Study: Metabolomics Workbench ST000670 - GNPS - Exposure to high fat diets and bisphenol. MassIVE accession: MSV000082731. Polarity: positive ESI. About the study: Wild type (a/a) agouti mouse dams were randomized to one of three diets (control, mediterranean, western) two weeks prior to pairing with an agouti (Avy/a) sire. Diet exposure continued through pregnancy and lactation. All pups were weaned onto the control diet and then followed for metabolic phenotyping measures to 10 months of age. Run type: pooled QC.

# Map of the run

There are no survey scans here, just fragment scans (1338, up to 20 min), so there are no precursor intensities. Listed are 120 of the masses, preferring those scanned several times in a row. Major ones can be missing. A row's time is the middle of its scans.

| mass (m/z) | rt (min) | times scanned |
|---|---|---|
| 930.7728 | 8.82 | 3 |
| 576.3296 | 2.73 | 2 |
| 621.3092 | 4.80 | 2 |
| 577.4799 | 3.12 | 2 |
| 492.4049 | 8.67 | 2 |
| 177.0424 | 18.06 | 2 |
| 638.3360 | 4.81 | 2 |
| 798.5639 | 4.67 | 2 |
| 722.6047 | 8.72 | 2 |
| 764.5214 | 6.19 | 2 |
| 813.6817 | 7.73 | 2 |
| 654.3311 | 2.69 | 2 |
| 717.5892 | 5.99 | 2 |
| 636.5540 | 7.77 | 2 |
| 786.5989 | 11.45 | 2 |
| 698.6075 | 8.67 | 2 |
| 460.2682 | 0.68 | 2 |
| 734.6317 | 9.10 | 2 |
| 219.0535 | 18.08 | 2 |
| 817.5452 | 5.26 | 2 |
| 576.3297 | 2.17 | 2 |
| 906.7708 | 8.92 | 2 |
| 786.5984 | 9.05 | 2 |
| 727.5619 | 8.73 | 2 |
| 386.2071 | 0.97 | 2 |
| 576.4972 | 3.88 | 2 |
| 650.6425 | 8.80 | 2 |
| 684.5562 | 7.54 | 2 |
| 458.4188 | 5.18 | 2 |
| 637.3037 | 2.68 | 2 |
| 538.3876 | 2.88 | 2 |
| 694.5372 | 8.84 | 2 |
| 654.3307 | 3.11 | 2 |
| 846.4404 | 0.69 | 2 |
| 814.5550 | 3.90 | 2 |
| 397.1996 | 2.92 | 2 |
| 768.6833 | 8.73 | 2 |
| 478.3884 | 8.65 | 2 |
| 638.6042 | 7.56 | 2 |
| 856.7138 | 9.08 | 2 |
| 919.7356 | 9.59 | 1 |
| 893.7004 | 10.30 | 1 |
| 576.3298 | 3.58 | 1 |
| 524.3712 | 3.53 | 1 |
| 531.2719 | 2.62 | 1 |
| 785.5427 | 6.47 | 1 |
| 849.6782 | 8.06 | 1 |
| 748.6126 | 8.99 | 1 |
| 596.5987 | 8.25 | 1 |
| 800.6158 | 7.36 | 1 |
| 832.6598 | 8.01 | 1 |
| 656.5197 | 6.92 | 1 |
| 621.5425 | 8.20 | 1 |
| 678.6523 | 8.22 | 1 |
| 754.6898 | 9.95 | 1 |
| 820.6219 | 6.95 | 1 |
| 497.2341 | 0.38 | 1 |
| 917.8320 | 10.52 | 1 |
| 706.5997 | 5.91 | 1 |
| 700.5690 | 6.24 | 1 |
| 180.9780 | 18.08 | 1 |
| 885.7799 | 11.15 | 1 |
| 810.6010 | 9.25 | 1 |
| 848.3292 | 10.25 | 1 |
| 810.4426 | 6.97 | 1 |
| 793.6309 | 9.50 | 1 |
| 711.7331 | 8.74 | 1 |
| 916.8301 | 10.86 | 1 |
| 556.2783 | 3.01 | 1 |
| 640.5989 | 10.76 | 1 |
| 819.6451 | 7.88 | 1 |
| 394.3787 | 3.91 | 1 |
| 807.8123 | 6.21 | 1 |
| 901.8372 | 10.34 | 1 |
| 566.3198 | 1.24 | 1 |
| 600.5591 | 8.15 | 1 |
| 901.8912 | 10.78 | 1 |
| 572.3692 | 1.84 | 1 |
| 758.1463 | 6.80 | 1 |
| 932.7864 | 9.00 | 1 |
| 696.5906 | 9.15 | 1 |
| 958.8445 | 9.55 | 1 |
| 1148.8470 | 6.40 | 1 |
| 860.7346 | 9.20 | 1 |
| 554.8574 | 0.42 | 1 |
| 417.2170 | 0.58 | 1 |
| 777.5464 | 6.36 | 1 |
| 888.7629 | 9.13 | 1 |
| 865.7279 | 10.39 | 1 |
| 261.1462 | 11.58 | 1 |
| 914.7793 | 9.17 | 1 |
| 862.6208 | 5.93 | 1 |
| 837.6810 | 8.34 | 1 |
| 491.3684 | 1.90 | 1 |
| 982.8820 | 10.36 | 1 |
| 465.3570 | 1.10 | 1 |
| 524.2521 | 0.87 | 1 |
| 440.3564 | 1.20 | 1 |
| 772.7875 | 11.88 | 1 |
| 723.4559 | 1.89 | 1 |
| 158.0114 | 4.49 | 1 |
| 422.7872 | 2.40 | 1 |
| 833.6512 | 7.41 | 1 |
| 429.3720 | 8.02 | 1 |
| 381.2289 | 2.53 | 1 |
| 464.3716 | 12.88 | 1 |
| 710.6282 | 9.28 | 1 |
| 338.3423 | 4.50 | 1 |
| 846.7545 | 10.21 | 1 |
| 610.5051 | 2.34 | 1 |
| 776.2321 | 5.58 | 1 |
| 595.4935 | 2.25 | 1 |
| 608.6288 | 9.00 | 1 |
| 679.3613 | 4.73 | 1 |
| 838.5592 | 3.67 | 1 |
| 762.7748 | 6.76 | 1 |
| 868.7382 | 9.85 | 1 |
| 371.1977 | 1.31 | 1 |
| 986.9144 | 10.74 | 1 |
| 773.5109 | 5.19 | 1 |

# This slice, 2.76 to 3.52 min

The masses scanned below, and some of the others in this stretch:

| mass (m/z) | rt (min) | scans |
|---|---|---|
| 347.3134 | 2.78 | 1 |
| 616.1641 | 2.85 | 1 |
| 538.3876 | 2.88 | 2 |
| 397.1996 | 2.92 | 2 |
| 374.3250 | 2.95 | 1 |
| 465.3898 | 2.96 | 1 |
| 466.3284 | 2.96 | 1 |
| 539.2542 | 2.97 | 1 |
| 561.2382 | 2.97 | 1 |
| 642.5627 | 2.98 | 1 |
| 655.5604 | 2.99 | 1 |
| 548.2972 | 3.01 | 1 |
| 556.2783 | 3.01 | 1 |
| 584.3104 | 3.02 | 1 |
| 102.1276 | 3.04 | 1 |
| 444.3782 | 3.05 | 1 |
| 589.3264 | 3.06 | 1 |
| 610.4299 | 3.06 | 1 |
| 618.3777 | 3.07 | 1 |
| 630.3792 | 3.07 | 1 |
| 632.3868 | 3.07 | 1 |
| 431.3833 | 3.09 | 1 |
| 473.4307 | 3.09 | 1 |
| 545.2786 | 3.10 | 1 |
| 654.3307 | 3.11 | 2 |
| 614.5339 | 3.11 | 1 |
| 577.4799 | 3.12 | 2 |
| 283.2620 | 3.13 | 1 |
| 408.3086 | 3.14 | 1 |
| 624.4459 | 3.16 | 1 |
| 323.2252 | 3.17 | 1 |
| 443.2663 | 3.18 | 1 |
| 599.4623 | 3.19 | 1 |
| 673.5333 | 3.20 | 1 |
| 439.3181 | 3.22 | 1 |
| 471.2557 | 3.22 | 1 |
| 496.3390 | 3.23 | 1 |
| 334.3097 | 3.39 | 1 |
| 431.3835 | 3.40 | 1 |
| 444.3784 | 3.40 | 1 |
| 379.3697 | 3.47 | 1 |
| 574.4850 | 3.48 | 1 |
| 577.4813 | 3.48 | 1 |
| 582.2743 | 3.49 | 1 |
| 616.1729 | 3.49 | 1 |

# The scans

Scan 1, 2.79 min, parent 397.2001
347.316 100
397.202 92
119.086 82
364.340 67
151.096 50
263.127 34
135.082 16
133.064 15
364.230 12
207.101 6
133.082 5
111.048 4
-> Composition C24H29O5+; not identified further. A better scan would help confirm this.

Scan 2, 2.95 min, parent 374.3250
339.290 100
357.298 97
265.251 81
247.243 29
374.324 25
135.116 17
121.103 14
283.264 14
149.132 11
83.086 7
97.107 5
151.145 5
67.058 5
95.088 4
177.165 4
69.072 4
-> Probably MG 18:1, C21H40O4, as [M+NH4]+.
Peak formulas, by exact mass: 374.324 C21H44NO4+ (precursor); 339.290 C21H39O3+ (H2O + NH3 lost); 283.264 C18H35O2+ (C3H9NO2 lost); 265.251 C18H33O+; 247.243 C18H31+; 149.132 C11H17+; 83.086 C6H11+

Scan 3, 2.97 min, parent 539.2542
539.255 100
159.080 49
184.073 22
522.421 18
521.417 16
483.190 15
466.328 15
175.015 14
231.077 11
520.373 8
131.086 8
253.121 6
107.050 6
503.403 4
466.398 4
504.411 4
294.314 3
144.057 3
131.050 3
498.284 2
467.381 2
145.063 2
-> By mass alone: 131.086 C10H11+, 107.050 C7H7O+.

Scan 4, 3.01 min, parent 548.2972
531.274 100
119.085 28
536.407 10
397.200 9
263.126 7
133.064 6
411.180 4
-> Likely formula C33H38O6 ([M+NH4]+, ion C33H42NO6+).
Peak formulas, by exact mass: 531.274 C33H39O6+ (NH3 lost); 411.180 C24H27O6+ (C9H15N lost); 397.200 C24H29O5+ (C9H13NO lost); 263.126 C15H19O4+; 133.064 C9H9O+; 119.085 C9H11+

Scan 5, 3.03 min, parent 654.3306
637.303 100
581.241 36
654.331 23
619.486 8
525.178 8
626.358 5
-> [M+NH4]+ of C33H50O8P2; best candidate, uncertain: CC(C)(C)c1ccc(OP2(=O)OCC3(CO2)COP(=O)(Oc2ccc(C(C)(C)C)cc2C(C)(C)C)OC3)c(C(C)(C)C)c1.
Structure candidates for C33H50O8P2 [M+NH4]+, most likely first: CC(C)(C)c1ccc(OP2(=O)OCC3(CO2)COP(=O)(Oc2ccc(C(C)(C)C)cc2C(C)(C)C)OC3)c(C(C)(C)C)c1 0.62; not listed 0.38
Peak formulas, by exact mass: 654.331 C33H54NO8P2+ (precursor); 637.303 C33H51O8P2+ (NH3 lost); 581.241 C29H43O8P2+ (C4H11N lost); 525.178 C25H35O8P2+ (C8H19N lost)

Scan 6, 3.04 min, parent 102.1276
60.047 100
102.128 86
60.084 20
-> Ion formula probably C6H16N+.

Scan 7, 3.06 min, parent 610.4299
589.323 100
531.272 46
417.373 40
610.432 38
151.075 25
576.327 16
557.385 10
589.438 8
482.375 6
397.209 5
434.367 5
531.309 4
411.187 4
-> Likely formula C34H56O8 ([M+NH4]+, ion C34H60NO8+). Some main peaks are unassigned, so the spectrum may be mixed.

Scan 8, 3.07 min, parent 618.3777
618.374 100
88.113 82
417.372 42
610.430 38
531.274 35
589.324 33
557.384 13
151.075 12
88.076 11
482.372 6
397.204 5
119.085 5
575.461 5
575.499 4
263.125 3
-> By mass alone: 119.085 C9H11+, 88.113 C5H14N+, 88.076 C4H10NO+.

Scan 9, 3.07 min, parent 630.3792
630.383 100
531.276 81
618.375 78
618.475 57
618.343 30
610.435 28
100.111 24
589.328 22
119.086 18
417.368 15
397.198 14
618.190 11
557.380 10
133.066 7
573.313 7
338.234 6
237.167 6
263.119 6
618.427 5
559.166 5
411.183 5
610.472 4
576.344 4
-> By mass alone: 119.086 C9H11+, 100.111 C6H14N+.

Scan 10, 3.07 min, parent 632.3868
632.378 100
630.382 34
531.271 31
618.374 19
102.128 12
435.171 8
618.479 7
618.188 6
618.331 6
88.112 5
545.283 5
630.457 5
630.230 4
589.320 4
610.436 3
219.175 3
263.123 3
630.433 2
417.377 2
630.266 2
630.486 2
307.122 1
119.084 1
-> By mass alone: 102.128 C6H16N+, 88.112 C5H14N+.

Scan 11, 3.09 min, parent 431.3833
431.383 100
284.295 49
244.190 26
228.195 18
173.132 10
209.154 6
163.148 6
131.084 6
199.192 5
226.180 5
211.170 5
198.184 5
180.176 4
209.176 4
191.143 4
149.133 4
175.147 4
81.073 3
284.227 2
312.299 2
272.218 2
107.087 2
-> By mass alone: 163.148 C12H19+, 149.133 C11H17+. Tentative formulas, best first: C24H51N2O4+, score 0.24.

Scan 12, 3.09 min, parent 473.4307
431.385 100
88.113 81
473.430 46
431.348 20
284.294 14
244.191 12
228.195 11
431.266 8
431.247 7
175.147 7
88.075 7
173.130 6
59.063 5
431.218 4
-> Neutral losses: C3H6 to 431.385. Tentative formulas, best first: C27H57N2O4+, score 0.64. If C27H57N2O4+: peaks explained: 431.385 C24H51N2O4+, 284.294 C18H38NO+, 244.191 C13H26NO3+, 228.195 C13H26NO2+, 173.130 C8H17N2O2+, 88.113 C5H14N+, 88.075 C4H10NO+.

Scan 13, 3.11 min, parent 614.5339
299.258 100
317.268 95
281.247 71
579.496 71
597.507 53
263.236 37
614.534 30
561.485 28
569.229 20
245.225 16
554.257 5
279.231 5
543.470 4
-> Composition C36H72NO6+; not identified further.
Peak formulas, by exact mass: 614.534 C36H72NO6+ (precursor); 597.507 C36H69O6+ (NH3 lost); 579.496 C36H67O5+ (H2O + NH3 lost); 561.485 C36H65O4+ (2 H2O + NH3 lost); 317.268 C18H37O4+; 299.258 C18H35O3+; 281.247 C18H33O2+; 279.231 C18H31O2+; 263.236 C18H31O+

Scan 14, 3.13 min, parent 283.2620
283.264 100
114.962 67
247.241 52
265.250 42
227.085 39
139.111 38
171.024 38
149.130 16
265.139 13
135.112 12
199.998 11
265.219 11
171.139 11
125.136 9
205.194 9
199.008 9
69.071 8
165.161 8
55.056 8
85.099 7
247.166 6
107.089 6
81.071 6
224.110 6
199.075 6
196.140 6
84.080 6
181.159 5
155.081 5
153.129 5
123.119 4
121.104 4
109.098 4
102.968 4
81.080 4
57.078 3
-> Ion formula probably C18H35O2+.

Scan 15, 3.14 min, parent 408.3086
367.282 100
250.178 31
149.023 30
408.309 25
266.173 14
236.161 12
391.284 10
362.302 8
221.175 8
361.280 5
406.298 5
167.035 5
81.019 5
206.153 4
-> Ion formula probably C24H42NO4+. A better scan would help confirm this.

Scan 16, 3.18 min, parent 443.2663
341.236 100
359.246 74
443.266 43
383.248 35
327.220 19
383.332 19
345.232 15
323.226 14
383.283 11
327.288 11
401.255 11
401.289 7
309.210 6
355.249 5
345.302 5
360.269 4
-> Composition C25H41NaO3P+; not identified further. May be an in-source fragment.

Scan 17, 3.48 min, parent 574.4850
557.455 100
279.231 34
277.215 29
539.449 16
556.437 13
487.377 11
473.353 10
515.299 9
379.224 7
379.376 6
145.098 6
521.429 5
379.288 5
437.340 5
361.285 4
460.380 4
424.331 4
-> Composition C36H64NO4+; not identified further.
Peak formulas, by exact mass: 557.455 C36H61O4+ (NH3 lost); 539.449 C36H59O3+ (H2O + NH3 lost); 487.377 C31H51O4+ (C5H13N lost); 460.380 C29H50NO3+ (C7H14O lost); 279.231 C18H31O2+; 277.215 C18H29O2+

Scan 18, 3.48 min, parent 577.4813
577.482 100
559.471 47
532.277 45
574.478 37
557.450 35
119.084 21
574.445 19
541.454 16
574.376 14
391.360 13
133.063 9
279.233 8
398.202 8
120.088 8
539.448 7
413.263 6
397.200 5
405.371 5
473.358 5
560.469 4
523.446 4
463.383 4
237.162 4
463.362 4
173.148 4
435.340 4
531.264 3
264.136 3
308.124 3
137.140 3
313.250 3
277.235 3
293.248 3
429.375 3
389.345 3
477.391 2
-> Ion formula probably C36H65O5+. A better scan would help confirm this.

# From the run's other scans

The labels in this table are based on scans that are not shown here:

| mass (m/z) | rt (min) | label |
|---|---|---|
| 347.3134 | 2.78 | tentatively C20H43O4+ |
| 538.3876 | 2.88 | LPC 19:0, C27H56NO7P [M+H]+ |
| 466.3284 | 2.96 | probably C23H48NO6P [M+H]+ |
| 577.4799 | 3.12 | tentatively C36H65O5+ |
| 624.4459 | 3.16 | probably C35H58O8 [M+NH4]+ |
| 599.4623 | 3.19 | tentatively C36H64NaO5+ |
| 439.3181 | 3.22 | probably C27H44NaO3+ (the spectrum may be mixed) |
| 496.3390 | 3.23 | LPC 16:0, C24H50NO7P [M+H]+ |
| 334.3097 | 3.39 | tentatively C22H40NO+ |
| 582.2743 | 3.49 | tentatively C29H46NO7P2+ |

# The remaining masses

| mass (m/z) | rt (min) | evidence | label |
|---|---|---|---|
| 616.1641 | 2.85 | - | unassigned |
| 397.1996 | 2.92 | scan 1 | probably C24H29O5+ |
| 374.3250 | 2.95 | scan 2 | likely MG 18:1, C21H40O4 [M+NH4]+ |
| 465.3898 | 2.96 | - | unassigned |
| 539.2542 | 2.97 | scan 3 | unassigned |
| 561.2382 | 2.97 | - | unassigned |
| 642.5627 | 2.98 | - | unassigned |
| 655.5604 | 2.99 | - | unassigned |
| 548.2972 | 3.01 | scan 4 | probably C33H38O6 [M+NH4]+ |
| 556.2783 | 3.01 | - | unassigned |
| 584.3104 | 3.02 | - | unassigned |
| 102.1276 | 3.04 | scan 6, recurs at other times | tentatively C6H16N+ (perhaps background, or a peak's tail) |
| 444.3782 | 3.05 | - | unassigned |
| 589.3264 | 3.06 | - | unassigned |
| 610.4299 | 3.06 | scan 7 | probably C34H56O8 [M+NH4]+ (the spectrum may be mixed) |
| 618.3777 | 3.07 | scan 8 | unassigned |
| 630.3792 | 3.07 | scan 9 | unassigned |
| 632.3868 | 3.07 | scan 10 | unassigned |
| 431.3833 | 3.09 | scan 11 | unassigned |
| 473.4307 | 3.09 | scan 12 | unassigned |
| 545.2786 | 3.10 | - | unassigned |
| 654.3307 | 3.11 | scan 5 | tentatively CC(C)(C)c1ccc(OP2(=O)OCC3(CO2)COP(=O)(Oc2ccc(C(C)(C)C)cc2C(C)(C)C)OC3)c(C(C)(C)C)c1, C33H50O8P2 [M+NH4]+, usually a lab contaminant |
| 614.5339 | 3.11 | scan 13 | C36H72NO6+ |
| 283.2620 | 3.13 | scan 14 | tentatively C18H35O2+ |
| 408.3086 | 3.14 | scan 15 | tentatively C24H42NO4+ |
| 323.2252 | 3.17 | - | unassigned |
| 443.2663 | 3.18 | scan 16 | probably C25H41NaO3P+ |
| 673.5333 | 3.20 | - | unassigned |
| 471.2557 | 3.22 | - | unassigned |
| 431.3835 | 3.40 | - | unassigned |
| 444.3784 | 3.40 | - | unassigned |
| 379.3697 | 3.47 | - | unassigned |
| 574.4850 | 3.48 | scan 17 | C36H64NO4+ |
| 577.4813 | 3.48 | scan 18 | tentatively C36H65O5+ |
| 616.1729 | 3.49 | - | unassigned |